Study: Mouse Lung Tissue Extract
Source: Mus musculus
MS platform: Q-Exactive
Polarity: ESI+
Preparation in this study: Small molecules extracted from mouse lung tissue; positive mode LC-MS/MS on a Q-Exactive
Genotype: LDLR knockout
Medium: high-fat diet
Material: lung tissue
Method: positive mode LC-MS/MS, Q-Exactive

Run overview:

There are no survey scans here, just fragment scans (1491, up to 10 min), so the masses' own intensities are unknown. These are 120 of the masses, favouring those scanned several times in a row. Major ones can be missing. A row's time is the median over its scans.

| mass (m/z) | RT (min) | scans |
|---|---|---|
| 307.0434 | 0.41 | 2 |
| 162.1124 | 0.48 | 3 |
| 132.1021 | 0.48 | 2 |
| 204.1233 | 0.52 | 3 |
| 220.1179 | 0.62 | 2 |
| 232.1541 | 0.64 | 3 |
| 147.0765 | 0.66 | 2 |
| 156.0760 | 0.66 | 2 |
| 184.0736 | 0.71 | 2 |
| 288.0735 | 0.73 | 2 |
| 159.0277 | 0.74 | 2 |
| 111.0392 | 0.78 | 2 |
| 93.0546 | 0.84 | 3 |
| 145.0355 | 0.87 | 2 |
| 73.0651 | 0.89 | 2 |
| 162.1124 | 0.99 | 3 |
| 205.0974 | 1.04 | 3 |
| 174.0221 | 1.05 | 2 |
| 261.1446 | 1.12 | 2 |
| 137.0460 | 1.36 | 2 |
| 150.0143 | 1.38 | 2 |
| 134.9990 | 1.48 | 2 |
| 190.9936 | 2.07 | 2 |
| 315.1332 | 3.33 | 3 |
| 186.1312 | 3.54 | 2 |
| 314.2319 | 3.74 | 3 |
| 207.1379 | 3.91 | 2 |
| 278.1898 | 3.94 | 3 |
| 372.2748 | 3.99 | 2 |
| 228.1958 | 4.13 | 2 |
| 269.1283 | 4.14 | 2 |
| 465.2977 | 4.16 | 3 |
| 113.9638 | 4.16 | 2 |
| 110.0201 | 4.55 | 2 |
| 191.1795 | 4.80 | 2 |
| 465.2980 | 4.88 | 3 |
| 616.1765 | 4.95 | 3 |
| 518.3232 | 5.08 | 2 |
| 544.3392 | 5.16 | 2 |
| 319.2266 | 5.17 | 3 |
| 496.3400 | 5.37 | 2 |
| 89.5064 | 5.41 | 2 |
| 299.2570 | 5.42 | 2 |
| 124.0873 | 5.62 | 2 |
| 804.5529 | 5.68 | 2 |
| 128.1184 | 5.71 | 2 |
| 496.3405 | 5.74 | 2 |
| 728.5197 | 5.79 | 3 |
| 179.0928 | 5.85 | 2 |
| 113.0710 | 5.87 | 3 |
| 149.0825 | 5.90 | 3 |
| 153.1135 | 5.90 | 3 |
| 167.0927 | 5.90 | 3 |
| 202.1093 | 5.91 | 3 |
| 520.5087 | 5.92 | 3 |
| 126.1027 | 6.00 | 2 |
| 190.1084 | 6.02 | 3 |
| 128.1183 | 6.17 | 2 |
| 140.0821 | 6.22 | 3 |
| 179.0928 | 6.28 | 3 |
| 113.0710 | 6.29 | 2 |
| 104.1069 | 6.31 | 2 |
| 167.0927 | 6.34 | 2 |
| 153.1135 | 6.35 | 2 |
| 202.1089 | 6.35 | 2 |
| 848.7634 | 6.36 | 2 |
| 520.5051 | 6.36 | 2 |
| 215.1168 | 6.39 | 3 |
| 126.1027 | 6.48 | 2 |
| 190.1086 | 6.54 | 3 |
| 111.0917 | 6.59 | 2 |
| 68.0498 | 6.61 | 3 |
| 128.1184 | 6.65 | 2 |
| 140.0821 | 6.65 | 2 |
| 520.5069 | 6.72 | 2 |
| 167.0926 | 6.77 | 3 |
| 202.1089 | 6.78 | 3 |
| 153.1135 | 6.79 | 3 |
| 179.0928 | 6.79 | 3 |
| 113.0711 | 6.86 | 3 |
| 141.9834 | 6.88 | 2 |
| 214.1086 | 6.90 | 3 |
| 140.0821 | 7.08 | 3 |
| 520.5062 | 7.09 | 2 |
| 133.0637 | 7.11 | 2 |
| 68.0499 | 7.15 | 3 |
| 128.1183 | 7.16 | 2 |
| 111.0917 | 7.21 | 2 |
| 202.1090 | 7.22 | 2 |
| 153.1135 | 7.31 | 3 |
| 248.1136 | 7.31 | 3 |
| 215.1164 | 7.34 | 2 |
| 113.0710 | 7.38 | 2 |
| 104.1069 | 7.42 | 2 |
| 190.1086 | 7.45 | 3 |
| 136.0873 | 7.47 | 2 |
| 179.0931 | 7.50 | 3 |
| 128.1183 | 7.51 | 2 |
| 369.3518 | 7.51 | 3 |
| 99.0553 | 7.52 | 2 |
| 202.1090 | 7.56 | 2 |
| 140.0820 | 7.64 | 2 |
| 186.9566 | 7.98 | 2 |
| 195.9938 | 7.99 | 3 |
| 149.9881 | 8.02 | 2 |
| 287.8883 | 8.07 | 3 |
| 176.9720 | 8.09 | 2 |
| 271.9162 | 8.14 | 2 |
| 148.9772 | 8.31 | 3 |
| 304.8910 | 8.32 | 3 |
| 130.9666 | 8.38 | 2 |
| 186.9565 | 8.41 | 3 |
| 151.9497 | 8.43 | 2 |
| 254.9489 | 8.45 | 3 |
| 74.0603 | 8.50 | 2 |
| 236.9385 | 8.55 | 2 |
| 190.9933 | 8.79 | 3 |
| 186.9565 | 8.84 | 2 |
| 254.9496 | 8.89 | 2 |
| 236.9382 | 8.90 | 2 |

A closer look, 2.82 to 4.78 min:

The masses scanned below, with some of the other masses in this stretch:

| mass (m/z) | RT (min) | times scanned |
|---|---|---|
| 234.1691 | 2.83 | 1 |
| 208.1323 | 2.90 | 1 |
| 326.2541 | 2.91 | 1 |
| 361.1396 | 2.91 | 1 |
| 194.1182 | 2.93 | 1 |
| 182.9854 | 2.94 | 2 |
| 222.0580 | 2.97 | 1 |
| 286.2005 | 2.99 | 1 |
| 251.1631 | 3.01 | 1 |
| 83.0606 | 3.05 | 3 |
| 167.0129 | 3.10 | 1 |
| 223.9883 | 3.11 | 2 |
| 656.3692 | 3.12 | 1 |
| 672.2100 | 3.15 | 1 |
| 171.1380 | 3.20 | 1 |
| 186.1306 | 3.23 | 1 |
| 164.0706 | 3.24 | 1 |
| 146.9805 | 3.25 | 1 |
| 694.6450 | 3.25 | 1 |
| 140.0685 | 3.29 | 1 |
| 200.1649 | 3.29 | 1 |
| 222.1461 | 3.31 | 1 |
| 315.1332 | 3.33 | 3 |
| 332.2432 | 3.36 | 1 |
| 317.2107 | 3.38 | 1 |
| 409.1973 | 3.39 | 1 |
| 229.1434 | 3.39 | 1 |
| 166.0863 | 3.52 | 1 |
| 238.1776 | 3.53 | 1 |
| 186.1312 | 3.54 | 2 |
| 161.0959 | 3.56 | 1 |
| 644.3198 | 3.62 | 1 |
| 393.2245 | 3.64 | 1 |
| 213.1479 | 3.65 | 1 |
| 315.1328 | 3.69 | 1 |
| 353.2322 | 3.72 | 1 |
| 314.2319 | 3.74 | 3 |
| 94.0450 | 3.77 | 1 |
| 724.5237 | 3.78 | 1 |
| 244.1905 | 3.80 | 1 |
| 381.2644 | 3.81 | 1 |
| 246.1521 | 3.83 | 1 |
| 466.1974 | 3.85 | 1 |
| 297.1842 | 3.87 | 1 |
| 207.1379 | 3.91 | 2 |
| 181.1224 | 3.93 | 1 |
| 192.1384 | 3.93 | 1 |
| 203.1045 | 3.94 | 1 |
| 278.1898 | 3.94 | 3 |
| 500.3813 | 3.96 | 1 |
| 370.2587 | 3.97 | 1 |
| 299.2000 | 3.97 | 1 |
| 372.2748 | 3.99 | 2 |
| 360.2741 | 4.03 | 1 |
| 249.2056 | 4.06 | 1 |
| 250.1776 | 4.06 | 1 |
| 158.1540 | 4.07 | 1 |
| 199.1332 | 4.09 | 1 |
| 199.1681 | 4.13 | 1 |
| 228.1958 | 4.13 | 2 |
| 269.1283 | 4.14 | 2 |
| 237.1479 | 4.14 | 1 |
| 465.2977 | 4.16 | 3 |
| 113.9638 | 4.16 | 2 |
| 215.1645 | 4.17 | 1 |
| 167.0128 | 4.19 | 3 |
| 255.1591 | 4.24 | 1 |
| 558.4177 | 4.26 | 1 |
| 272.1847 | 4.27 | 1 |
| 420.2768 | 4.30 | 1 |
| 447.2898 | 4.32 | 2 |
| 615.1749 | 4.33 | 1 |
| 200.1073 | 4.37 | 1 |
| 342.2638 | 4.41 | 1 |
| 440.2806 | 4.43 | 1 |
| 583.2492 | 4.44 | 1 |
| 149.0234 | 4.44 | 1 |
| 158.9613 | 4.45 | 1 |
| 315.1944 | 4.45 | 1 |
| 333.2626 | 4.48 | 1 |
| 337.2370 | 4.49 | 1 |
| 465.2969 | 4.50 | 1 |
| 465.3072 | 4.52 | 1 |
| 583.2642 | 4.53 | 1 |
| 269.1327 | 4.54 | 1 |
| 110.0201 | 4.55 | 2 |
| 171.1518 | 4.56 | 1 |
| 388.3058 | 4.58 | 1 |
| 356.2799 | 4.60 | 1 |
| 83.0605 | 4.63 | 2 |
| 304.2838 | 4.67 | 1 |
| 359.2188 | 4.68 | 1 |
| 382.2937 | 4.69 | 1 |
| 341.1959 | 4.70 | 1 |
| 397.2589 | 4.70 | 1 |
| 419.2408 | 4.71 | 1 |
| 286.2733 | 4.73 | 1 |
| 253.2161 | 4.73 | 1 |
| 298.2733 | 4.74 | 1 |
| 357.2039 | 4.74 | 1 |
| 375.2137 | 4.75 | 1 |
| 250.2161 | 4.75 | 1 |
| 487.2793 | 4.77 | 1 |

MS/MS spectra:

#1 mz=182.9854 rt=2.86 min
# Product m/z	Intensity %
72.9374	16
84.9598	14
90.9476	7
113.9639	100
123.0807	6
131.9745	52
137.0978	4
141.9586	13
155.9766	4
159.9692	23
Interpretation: Likely inorganic or metal-containing ion.

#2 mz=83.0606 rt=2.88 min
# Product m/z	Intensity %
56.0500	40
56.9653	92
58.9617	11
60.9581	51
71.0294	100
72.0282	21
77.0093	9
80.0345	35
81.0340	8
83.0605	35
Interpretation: Tentative composition C4H7N2+. The call may need more than this one scan. Some main peaks are unassigned, so the spectrum may be mixed.

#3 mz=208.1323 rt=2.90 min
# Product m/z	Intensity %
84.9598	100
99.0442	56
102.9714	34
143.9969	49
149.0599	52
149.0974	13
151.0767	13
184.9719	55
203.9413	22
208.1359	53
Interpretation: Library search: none. No formula scored well. Neutral losses: C3H9N to 149.0599.

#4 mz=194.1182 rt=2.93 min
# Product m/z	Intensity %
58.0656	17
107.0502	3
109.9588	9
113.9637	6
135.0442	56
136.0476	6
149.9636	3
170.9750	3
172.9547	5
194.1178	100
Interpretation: Likely formula C11H15NO2 ([M+H]+, ion C11H16NO2+). A better scan would help confirm this.
Peak formulas, by exact mass:
  m/z 58.0656 C3H8N+
  m/z 107.0502 C7H7O+ (C4H9NO lost)
  m/z 135.0442 C8H7O2+ (C3H9N lost)
  m/z 194.1178 precursor

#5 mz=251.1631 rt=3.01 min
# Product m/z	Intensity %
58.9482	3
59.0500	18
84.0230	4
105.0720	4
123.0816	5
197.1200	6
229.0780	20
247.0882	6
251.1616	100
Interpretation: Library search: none. No formula scored well. Low-mass fragments fit 59.0500 C3H7O+.

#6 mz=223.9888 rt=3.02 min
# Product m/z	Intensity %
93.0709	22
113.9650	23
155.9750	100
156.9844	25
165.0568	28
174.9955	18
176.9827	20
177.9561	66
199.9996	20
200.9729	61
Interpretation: Likely inorganic or metal-containing ion.

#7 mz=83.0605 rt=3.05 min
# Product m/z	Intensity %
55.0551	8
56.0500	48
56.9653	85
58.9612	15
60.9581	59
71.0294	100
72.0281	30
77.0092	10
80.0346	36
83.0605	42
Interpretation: Tentative composition C4H7N2+. The call may need more than this one scan. Some main peaks are unassigned, so the spectrum may be mixed.

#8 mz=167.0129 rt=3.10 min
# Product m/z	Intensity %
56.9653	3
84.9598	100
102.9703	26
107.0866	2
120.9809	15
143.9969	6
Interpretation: Likely inorganic or metal-containing ion.

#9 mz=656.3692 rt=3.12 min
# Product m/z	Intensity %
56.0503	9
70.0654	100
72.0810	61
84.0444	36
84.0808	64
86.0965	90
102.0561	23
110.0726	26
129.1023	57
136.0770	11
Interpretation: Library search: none. No formula scored well. Low-mass fragments fit 102.0561 C4H8NO2+, 86.0965 C5H12N+, 84.0808 C5H10N+, 84.0444 C4H6NO+, 72.0810 C4H10N+, 70.0654 C4H8N+, 56.0503 C3H6N+. Often a marker: 86.0965 (leucine or isoleucine immonium), 84.0808 (lysine or pipecolate immonium), 84.0444 (glutamate or glutamine fragment); isomers are possible.

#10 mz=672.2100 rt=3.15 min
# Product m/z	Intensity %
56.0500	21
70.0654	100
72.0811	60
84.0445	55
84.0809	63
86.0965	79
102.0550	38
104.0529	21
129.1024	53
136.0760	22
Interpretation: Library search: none. Ranked ion formulas (unconfirmed): C24H38N3O19+ 0.10. Low-mass fragments fit 102.0550 C4H8NO2+, 86.0965 C5H12N+, 84.0809 C5H10N+, 84.0445 C4H6NO+, 72.0811 C4H10N+, 70.0654 C4H8N+, 56.0500 C3H6N+. Often a marker: 86.0965 (leucine or isoleucine immonium), 84.0809 (lysine or pipecolate immonium), 84.0445 (glutamate or glutamine fragment); isomers are possible.

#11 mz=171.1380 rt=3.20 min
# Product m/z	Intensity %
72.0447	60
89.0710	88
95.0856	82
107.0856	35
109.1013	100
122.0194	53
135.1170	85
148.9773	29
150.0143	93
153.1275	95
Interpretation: Tentatively delta-Decalactone, CCCCCC1CCCC(=O)O1 (C10H18O2, [M+H]+). Likely class: Lactones.
Peak formulas, by exact mass:
  m/z 95.0856 C7H11+ (C3H8O2 lost)
  m/z 107.0856 C8H11+
  m/z 109.1013 C8H13+ (C2H6O2 lost)
  m/z 135.1170 C10H15+ (2 H2O lost)
  m/z 153.1275 C10H17O+ (H2O lost)
Possible structures for C10H18O2 [M+H]+ (probability):
  delta-Decalactone, CCCCCC1CCCC(=O)O1, p=0.52
  gamma-Decalactone, CCCCCCC1CCC(=O)O1, p=0.07
  7-isopropyl-4-methyloxepan-2-one, CC1CCC(C(C)C)OC(=O)C1, p=0.07
  7-(2-methylpropyl)oxepan-2-one, CC(C)CC1CCCCC(=O)O1, p=0.04
  something else, p=0.30

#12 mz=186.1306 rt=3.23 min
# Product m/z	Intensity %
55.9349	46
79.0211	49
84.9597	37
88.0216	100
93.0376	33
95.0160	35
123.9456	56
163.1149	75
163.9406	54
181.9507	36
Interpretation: Tentative composition C10H20NS+. Some main peaks are unassigned, so the spectrum may be mixed.

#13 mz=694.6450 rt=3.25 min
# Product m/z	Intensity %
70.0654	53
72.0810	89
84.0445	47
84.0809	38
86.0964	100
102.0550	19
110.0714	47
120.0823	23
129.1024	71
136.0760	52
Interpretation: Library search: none. No formula scored well. Low-mass fragments fit 102.0550 C4H8NO2+, 86.0964 C5H12N+, 84.0809 C5H10N+, 84.0445 C4H6NO+, 72.0810 C4H10N+, 70.0654 C4H8N+. Often a marker: 86.0964 (leucine or isoleucine immonium), 84.0809 (lysine or pipecolate immonium), 84.0445 (glutamate or glutamine fragment); isomers are possible.

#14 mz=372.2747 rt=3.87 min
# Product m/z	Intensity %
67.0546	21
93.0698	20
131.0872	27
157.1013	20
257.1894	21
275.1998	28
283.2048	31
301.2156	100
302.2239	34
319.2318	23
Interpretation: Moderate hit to dinoprost, CCCCCC(O)C=CC1C(O)CC(O)C1CC=CCCCC(=O)O; C20H34O5 as [M+NH4]+. The formula is firmer than the structure. Belongs to Lipids and lipid-like molecules / Fatty Acyls.
Peak formulas, by exact mass:
  m/z 67.0546 C5H7+
  m/z 93.0698 C7H9+
  m/z 157.1013 C12H13+
  m/z 257.1894 C18H25O+
  m/z 275.1998 C18H27O2+
  m/z 283.2048 C20H27O+
  m/z 301.2156 C20H29O2+

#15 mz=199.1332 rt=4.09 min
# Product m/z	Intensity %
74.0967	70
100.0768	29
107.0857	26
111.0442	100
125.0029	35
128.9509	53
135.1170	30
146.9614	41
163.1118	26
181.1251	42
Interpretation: Likely formula C11H18O3 ([M+H]+, ion C11H19O3+). Some main peaks are unassigned, so the spectrum may be mixed.

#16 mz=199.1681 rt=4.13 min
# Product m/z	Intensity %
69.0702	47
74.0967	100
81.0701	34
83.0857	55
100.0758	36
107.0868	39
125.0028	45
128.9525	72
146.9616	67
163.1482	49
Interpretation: Composition C12H23O2+; not identified further. Some main peaks are unassigned, so the spectrum may be mixed.

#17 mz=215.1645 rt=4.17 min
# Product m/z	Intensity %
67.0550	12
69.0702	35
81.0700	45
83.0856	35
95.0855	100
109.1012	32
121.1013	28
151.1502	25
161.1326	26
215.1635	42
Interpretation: Likely formula C12H22O3 ([M+H]+, ion C12H23O3+). A better scan would help confirm this.
Peak formulas, by exact mass:
  m/z 67.0550 C5H7+
  m/z 69.0702 C5H9+
  m/z 81.0700 C6H9+
  m/z 83.0856 C6H11+
  m/z 95.0855 C7H11+
  m/z 109.1012 C8H13+
  m/z 121.1013 C9H13+
  m/z 161.1326 C12H17+ (3 H2O lost)
  m/z 215.1635 precursor

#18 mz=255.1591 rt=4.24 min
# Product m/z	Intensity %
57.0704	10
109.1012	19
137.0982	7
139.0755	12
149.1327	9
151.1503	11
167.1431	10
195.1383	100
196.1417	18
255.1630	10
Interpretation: Likely formula C14H22O4 ([M+H]+, ion C14H23O4+).
Peak formulas, by exact mass:
  m/z 57.0704 C4H9+
  m/z 109.1012 C8H13+
  m/z 139.0755 C8H11O2+
  m/z 149.1327 C11H17+
  m/z 167.1431 C11H19O+ (C3H4O3 lost)
  m/z 195.1383 C12H19O2+ (C2H4O2 lost)

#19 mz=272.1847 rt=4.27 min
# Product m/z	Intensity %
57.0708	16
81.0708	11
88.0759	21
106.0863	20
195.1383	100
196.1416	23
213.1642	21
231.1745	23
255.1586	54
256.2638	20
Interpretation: Appears at about the same time as scan 18, and together they fit one molecule, C14H22O4, as [M+H]+ there and [M+NH4]+ here. So this ion is probably C14H26NO4+.
Peak formulas, by exact mass:
  m/z 57.0708 C4H9+
  m/z 81.0708 C6H9+
  m/z 195.1383 C12H19O2+ (C2H7NO2 lost)
  m/z 255.1586 C14H23O4+ (NH3 lost)

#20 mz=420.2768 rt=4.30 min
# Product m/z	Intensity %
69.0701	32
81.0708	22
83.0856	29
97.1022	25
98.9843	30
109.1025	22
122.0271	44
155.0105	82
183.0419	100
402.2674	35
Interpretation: Likely formula C21H41NO5S ([M+H]+, ion C21H42NO5S+).

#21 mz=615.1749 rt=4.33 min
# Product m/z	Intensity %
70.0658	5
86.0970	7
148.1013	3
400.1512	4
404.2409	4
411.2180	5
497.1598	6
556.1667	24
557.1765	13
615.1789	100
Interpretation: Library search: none. No formula scored well. Low-mass fragments fit 86.0970 C5H12N+, 70.0658 C4H8N+. Often a marker: 86.0970 (leucine or isoleucine immonium), 70.0658 (proline immonium); isomers are possible.

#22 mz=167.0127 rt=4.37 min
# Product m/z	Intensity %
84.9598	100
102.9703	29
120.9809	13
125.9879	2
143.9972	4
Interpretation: Likely inorganic or metal-containing ion.

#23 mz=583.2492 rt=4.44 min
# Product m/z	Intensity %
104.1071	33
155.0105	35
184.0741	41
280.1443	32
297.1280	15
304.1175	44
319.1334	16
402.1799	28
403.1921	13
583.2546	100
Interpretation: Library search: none. No formula scored well. Low-mass fragments fit 104.1071 C5H14NO+. Often a marker: 104.1071 (choline); isomers are possible.

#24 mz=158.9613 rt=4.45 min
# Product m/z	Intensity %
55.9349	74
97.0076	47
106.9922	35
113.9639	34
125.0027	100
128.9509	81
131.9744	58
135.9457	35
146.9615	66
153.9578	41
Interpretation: Likely salt cluster ion.

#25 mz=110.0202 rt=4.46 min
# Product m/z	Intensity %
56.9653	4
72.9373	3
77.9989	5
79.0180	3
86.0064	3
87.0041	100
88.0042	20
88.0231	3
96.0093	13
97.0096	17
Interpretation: Likely inorganic or metal-containing ion. A better scan would help confirm this.

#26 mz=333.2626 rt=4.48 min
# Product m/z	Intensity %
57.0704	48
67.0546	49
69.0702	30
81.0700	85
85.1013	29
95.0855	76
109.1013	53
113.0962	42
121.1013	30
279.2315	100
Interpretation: Likely formula C18H36O5 ([M+H]+, ion C18H37O5+). Likely class: Fatty Acyls.
Peak formulas, by exact mass:
  m/z 57.0704 C4H9+
  m/z 67.0546 C5H7+
  m/z 69.0702 C5H9+
  m/z 81.0700 C6H9+
  m/z 85.1013 C6H13+
  m/z 95.0855 C7H11+
  m/z 109.1013 C8H13+
  m/z 113.0962 C7H13O+
  m/z 121.1013 C9H13+
  m/z 279.2315 C18H31O2+ (3 H2O lost)
Possible structures for C18H36O5 [M+H]+ (probability):
  9,11,12-trihydroxyoctadecanoic acid, CCCCCCC(O)C(O)CC(O)CCCCCCCC(=O)O, p=0.09
  10,11,12-trihydroxyoctadecanoic acid, CCCCCCC(O)C(O)C(O)CCCCCCCCC(=O)O, p=0.06
  9,10,12-trihydroxyoctadecanoic acid, CCCCCCC(O)CC(O)C(O)CCCCCCCC(=O)O, p=0.05
  something else, p=0.80

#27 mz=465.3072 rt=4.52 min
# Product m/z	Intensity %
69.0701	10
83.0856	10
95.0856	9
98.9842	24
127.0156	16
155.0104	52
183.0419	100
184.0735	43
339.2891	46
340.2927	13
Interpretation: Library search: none. No formula scored well. Low-mass fragments fit 95.0856 C7H11+, 83.0856 C6H11+, 69.0701 C5H9+.

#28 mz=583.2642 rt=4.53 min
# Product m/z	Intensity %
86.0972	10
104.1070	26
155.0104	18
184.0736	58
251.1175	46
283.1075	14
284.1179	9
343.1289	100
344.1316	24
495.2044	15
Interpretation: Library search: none. Ranked ion formulas (unconfirmed): C24H44N2O12P+ 0.08. Low-mass fragments fit 104.1070 C5H14NO+, 86.0972 C5H12N+. Often a marker: 104.1070 (choline); isomers are possible.

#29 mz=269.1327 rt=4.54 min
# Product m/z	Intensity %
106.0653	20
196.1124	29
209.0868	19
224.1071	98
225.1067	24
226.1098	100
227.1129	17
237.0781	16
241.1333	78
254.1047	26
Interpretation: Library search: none. No formula scored well. Low-mass fragments fit 106.0653 C7H8N+.

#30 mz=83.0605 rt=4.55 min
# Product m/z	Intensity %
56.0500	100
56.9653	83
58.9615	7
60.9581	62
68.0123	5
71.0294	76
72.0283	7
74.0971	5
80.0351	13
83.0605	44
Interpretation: Tentative composition C4H7N2+. A better scan would help confirm this. Some main peaks are unassigned, so the spectrum may be mixed.

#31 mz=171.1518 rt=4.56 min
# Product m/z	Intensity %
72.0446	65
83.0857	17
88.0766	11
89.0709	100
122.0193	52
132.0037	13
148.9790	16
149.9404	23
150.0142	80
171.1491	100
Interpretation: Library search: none. No formula scored well. Low-mass fragments fit 88.0766 C4H10NO+.

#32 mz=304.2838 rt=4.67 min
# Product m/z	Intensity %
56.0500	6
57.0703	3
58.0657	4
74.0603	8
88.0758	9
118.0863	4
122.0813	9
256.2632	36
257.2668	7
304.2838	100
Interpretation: [M+H]+ of C17H37NO3; a weak lead is N,N-bis(2-hydroxyethyl)tridecan-1-amine oxide, CCCCCCCCCCCCC[N+]([O-])(CCO)CCO or something close to it. Likely class: Organonitrogen compounds.
Peak formulas, by exact mass:
  m/z 56.0500 C3H6N+
  m/z 57.0703 C4H9+
  m/z 58.0657 C3H8N+
  m/z 74.0603 C3H8NO+
  m/z 88.0758 C4H10NO+
  m/z 118.0863 C5H12NO2+
  m/z 122.0813 C4H12NO3+
  m/z 256.2632 C16H34NO+ (CH4O2 lost)
  m/z 304.2838 precursor

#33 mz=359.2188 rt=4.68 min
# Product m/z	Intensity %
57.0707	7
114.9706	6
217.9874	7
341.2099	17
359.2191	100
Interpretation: Composition C20H32NaO4+; not identified further.
Peak formulas, by exact mass:
  m/z 57.0707 C4H9+
  m/z 341.2099 C20H30NaO3+ (H2O lost)
  m/z 359.2191 precursor

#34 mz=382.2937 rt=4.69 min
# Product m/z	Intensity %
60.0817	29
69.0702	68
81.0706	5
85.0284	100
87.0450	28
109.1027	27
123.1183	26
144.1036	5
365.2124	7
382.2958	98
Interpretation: Composition C22H40NO4+; not identified further.
Peak formulas, by exact mass:
  m/z 60.0817 C3H10N+
  m/z 69.0702 C5H9+
  m/z 81.0706 C6H9+
  m/z 85.0284 C4H5O2+
  m/z 87.0450 C4H7O2+
  m/z 382.2958 precursor

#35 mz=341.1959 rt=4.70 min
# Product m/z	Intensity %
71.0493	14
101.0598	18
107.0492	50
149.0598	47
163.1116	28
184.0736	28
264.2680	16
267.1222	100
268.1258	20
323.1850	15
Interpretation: Likely formula C18H28O6 ([M+H]+, ion C18H29O6+). Likely class: Benzene and substituted derivatives.
Peak formulas, by exact mass:
  m/z 71.0493 C4H7O+
  m/z 101.0598 C5H9O2+
  m/z 107.0492 C7H7O+
  m/z 149.0598 C9H9O2+
  m/z 163.1116 C11H15O+
  m/z 267.1222 C14H19O5+ (C4H10O lost)
  m/z 323.1850 C18H27O5+ (H2O lost)
Possible structures for C18H28O6 [M+H]+ (probability):
  CC(C)(C)c1cc(CCC(=O)OCC(CO)(CO)CO)ccc1O (in silico), p=0.21
  something else, p=0.79

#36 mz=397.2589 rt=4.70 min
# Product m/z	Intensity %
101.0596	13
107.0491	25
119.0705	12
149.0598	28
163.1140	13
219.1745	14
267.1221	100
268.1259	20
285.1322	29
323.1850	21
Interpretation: [M+H]+ of C22H36O6, probably CC(C)(C)c1cc(CCC(=O)OCC(CO)(CO)CO)cc(C(C)(C)C)c1O.
Peak formulas, by exact mass:
  m/z 101.0596 C5H9O2+
  m/z 107.0491 C7H7O+ hydroxybenzyl
  m/z 119.0705 C5H11O3+
  m/z 149.0598 C9H9O2+
  m/z 219.1745 C15H23O+
  m/z 267.1221 C14H19O5+
  m/z 285.1322 C14H21O6+
  m/z 323.1850 C18H27O5+ (C4H10O lost)
Possible structures for C22H36O6 [M+H]+ (probability):
  CC(C)(C)c1cc(CCC(=O)OCC(CO)(CO)CO)cc(C(C)(C)C)c1O, p=0.71
  CC(C)(C)c1cc(CCC(=O)C(O)C(CO)(CO)CO)cc(C(C)(C)C)c1O, p=0.03
  something else, p=0.26

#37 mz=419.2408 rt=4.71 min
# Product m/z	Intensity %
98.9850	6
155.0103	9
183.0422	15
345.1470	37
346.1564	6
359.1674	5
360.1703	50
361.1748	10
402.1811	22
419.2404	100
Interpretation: Comes out with scan 36, and together they fit one molecule, C22H36O6, as [M+H]+ there and [M+Na]+ here. So this ion is probably C22H36NaO6+.

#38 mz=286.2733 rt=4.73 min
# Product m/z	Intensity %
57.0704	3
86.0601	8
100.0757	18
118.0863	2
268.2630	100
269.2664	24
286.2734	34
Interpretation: Likely formula C17H35NO2 ([M+H]+, ion C17H36NO2+).
Peak formulas, by exact mass:
  m/z 86.0601 C4H8NO+
  m/z 100.0757 C5H10NO+
  m/z 268.2630 C17H34NO+ (H2O lost)
  m/z 286.2734 precursor

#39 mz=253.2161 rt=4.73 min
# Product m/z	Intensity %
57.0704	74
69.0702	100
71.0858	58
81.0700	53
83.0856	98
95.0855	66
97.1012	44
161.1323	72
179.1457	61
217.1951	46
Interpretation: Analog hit: 16-hydroxypalmitic acid | O=C(O)CCCCCCCCCCCCCCCO | [M+H-H2O]+ | delta -2.0157 | -H2. Ion formula C16H29O2+. Treat the relationship as a lead only.
Peak formulas, by exact mass:
  m/z 57.0704 C4H9+
  m/z 69.0702 C5H9+
  m/z 71.0858 C5H11+
  m/z 81.0700 C6H9+
  m/z 83.0856 C6H11+
  m/z 95.0855 C7H11+
  m/z 97.1012 C7H13+
  m/z 217.1951 C16H25+ (2 H2O lost)

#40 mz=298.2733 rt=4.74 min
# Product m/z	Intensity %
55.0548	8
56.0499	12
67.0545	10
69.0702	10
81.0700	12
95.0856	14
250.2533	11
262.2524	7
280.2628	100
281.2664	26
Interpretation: Tentatively the lipid SPB 18:2;O2 (C18H35NO2, [M+H]+).
Peak formulas, by exact mass:
  m/z 55.0548 C4H7+
  m/z 56.0499 C3H6N+
  m/z 67.0545 C5H7+
  m/z 69.0702 C5H9+
  m/z 81.0700 C6H9+
  m/z 95.0856 C7H11+
  m/z 250.2533 C17H32N+ (CH4O2 lost)
  m/z 262.2524 C18H32N+ (2 H2O lost)
  m/z 280.2628 C18H34NO+ (H2O lost)

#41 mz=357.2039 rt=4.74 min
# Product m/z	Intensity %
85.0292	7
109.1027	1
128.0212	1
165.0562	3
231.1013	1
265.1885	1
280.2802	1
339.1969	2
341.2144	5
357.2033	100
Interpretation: Tentative composition C20H30NaO4+. This ion alone may not settle the call.

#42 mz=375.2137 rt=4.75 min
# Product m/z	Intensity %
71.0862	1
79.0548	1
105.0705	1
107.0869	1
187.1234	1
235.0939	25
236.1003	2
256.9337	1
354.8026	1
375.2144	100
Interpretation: Likely formula C20H32O5 ([M+Na]+, ion C20H32NaO5+).
Peak formulas, by exact mass:
  m/z 71.0862 C5H11+
  m/z 79.0548 C6H7+
  m/z 105.0705 C8H9+
  m/z 235.0939 C11H16NaO4+
  m/z 375.2144 precursor

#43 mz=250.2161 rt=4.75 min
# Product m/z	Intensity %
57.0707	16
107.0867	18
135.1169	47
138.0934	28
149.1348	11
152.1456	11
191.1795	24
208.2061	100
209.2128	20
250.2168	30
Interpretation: Composition C16H28NO+; not identified further.
Peak formulas, by exact mass:
  m/z 57.0707 C4H9+
  m/z 107.0867 C8H11+
  m/z 135.1169 C10H15+
  m/z 191.1795 C14H23+ (C2H5NO lost)
  m/z 208.2061 C14H26N+ (C2H2O lost)
  m/z 250.2168 precursor

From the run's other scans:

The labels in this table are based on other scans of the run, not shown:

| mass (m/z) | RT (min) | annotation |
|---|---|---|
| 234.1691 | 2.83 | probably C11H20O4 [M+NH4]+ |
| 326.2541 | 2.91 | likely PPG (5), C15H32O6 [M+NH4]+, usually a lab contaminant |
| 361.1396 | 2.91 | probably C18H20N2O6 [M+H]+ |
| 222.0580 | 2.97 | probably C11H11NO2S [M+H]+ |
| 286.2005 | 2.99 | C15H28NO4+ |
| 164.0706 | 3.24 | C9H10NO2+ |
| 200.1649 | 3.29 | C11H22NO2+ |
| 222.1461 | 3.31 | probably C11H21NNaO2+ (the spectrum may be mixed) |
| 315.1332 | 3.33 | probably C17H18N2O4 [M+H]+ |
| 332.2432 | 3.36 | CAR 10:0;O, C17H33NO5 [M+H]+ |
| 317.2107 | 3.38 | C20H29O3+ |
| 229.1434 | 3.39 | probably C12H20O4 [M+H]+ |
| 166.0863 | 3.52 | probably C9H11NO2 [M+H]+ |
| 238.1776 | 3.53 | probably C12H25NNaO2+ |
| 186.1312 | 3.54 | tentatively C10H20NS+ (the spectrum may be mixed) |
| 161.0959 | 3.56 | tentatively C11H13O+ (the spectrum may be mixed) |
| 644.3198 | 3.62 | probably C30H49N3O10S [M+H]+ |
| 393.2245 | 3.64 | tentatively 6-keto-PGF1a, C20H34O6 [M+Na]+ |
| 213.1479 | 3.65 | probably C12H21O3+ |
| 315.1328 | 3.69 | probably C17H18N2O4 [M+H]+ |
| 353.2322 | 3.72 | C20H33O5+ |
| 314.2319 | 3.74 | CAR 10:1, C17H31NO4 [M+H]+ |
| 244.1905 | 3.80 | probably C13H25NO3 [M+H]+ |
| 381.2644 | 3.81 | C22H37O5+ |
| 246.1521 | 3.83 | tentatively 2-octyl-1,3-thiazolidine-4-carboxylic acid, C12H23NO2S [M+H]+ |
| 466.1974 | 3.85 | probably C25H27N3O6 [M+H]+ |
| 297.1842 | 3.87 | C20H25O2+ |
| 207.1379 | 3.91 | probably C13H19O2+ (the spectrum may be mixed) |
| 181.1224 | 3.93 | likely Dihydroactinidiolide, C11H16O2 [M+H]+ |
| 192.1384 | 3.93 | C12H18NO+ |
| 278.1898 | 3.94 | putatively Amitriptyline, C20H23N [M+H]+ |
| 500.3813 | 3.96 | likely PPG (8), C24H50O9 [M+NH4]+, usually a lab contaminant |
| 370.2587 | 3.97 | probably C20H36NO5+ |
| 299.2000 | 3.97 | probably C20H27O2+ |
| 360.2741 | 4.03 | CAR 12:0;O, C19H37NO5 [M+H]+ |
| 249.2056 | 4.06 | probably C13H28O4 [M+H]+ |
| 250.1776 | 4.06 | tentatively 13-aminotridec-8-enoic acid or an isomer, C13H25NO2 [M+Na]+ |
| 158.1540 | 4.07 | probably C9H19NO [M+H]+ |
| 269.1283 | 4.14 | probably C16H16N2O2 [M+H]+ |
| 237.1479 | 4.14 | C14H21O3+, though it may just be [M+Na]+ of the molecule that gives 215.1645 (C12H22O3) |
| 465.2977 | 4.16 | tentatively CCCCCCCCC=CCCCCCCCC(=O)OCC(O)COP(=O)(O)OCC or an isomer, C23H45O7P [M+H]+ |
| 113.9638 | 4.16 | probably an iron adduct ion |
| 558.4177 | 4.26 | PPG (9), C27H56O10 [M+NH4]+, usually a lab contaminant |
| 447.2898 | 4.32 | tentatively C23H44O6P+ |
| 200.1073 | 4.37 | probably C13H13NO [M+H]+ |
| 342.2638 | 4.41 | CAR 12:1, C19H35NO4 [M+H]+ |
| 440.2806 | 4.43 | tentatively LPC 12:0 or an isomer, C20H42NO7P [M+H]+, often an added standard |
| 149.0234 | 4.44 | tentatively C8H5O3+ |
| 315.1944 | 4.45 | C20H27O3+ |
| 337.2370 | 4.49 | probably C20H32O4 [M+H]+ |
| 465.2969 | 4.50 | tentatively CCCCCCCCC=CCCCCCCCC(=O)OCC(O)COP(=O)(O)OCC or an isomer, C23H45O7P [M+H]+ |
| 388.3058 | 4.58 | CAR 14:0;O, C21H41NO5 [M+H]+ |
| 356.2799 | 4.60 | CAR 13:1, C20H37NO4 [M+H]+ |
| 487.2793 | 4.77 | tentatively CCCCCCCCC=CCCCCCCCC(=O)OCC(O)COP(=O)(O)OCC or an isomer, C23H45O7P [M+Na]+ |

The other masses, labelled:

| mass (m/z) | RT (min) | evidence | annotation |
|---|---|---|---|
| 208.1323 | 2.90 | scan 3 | unknown |
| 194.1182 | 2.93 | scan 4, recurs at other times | probably C11H15NO2 [M+H]+ (perhaps background, or a peak's tail) |
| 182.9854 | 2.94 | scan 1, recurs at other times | probably an inorganic or metal-containing ion (perhaps background, or a peak's tail) |
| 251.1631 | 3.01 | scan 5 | unknown |
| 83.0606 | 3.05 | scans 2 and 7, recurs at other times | tentatively C4H7N2+ (the spectrum may be mixed) (perhaps background, or a peak's tail) |
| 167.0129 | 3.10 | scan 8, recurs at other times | probably an inorganic or metal-containing ion (perhaps background, or a peak's tail) |
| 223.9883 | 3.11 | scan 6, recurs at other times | probably an inorganic or metal-containing ion (perhaps background, or a peak's tail) |
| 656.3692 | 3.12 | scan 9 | unknown |
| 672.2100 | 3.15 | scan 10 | unknown |
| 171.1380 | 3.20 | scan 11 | tentatively delta-Decalactone, C10H18O2 [M+H]+ |
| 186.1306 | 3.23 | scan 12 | tentatively C10H20NS+ (the spectrum may be mixed) |
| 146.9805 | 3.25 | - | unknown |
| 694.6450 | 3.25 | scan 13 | unknown |
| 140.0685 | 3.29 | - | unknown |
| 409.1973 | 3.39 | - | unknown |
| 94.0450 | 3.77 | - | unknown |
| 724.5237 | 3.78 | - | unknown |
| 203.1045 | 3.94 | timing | probably [M+Na]+ of the molecule that gives 181.1224 (likely Dihydroactinidiolide) |
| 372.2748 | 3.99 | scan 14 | tentatively dinoprost or an isomer, C20H34O5 [M+NH4]+ |
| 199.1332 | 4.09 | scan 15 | probably C11H18O3 [M+H]+ (the spectrum may be mixed) |
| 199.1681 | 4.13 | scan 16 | probably C12H23O2+ (the spectrum may be mixed) |
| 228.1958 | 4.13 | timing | probably [M+H]+ of the molecule that gives 250.1776 (tentatively 13-aminotridec-8-enoic acid or an isomer) |
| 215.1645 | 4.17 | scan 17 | probably C12H22O3 [M+H]+ |
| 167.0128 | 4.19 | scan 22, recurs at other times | probably an inorganic or metal-containing ion (perhaps background, or a peak's tail) |
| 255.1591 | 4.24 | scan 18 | probably C14H22O4 [M+H]+ |
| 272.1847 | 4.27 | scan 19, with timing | probably [M+NH4]+ of the molecule that gives 255.1591 (C14H22O4) |
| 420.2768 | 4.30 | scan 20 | probably C21H41NO5S [M+H]+ |
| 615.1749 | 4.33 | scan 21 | unknown |
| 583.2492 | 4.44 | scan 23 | unknown |
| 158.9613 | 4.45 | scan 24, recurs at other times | probably a salt cluster ion (perhaps background, or a peak's tail) |
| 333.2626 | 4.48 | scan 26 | probably C18H36O5 [M+H]+ |
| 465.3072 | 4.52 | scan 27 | unknown |
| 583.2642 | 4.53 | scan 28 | unknown |
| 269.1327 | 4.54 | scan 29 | unknown |
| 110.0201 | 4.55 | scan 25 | probably an inorganic or metal-containing ion |
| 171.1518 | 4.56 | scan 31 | unknown |
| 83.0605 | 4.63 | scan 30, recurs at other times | tentatively C4H7N2+ (the spectrum may be mixed) (perhaps background, or a peak's tail) |
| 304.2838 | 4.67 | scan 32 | tentatively N,N-bis(2-hydroxyethyl)tridecan-1-amine oxide or an isomer, C17H37NO3 [M+H]+, usually a lab contaminant |
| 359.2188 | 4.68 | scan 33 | C20H32NaO4+ |
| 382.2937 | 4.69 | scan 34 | C22H40NO4+ |
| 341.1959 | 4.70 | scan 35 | probably C18H28O6 [M+H]+ |
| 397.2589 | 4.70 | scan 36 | likely CC(C)(C)c1cc(CCC(=O)OCC(CO)(CO)CO)cc(C(C)(C)C)c1O, C22H36O6 [M+H]+, usually a lab contaminant |
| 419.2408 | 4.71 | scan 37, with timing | probably [M+Na]+ of the molecule that gives 397.2589 (C22H36O6), usually a lab contaminant |
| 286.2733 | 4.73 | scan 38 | probably C17H35NO2 [M+H]+ |
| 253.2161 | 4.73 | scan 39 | C16H29O2+ |
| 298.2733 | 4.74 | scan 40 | tentatively SPB 18:2;O2, C18H35NO2 [M+H]+ |
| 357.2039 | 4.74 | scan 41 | tentatively C20H30NaO4+ |
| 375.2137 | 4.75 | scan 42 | probably C20H32O5 [M+Na]+ |
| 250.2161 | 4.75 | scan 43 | C16H28NO+ |

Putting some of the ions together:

- At 3.93 min, 2 masses probably come from one molecule, likely Dihydroactinidiolide (C11H16O2): 181.1224 [M+H]+ and 203.1045 [M+Na]+.
- At 4.06 min, 2 masses probably come from one molecule, tentatively 13-aminotridec-8-enoic acid or an isomer (C13H25NO2): 250.1776 [M+Na]+ and 228.1958 [M+H]+.
- At 4.24 min, 2 masses probably come from one molecule, C14H22O4: 255.1591 [M+H]+ and 272.1847 [M+NH4]+.
- At 4.70 min, 2 masses probably come from one molecule, likely CC(C)(C)c1cc(CCC(=O)OCC(CO)(CO)CO)cc(C(C)(C)C)c1O (C22H36O6), usually a lab contaminant: 397.2589 [M+H]+ and 419.2408 [M+Na]+.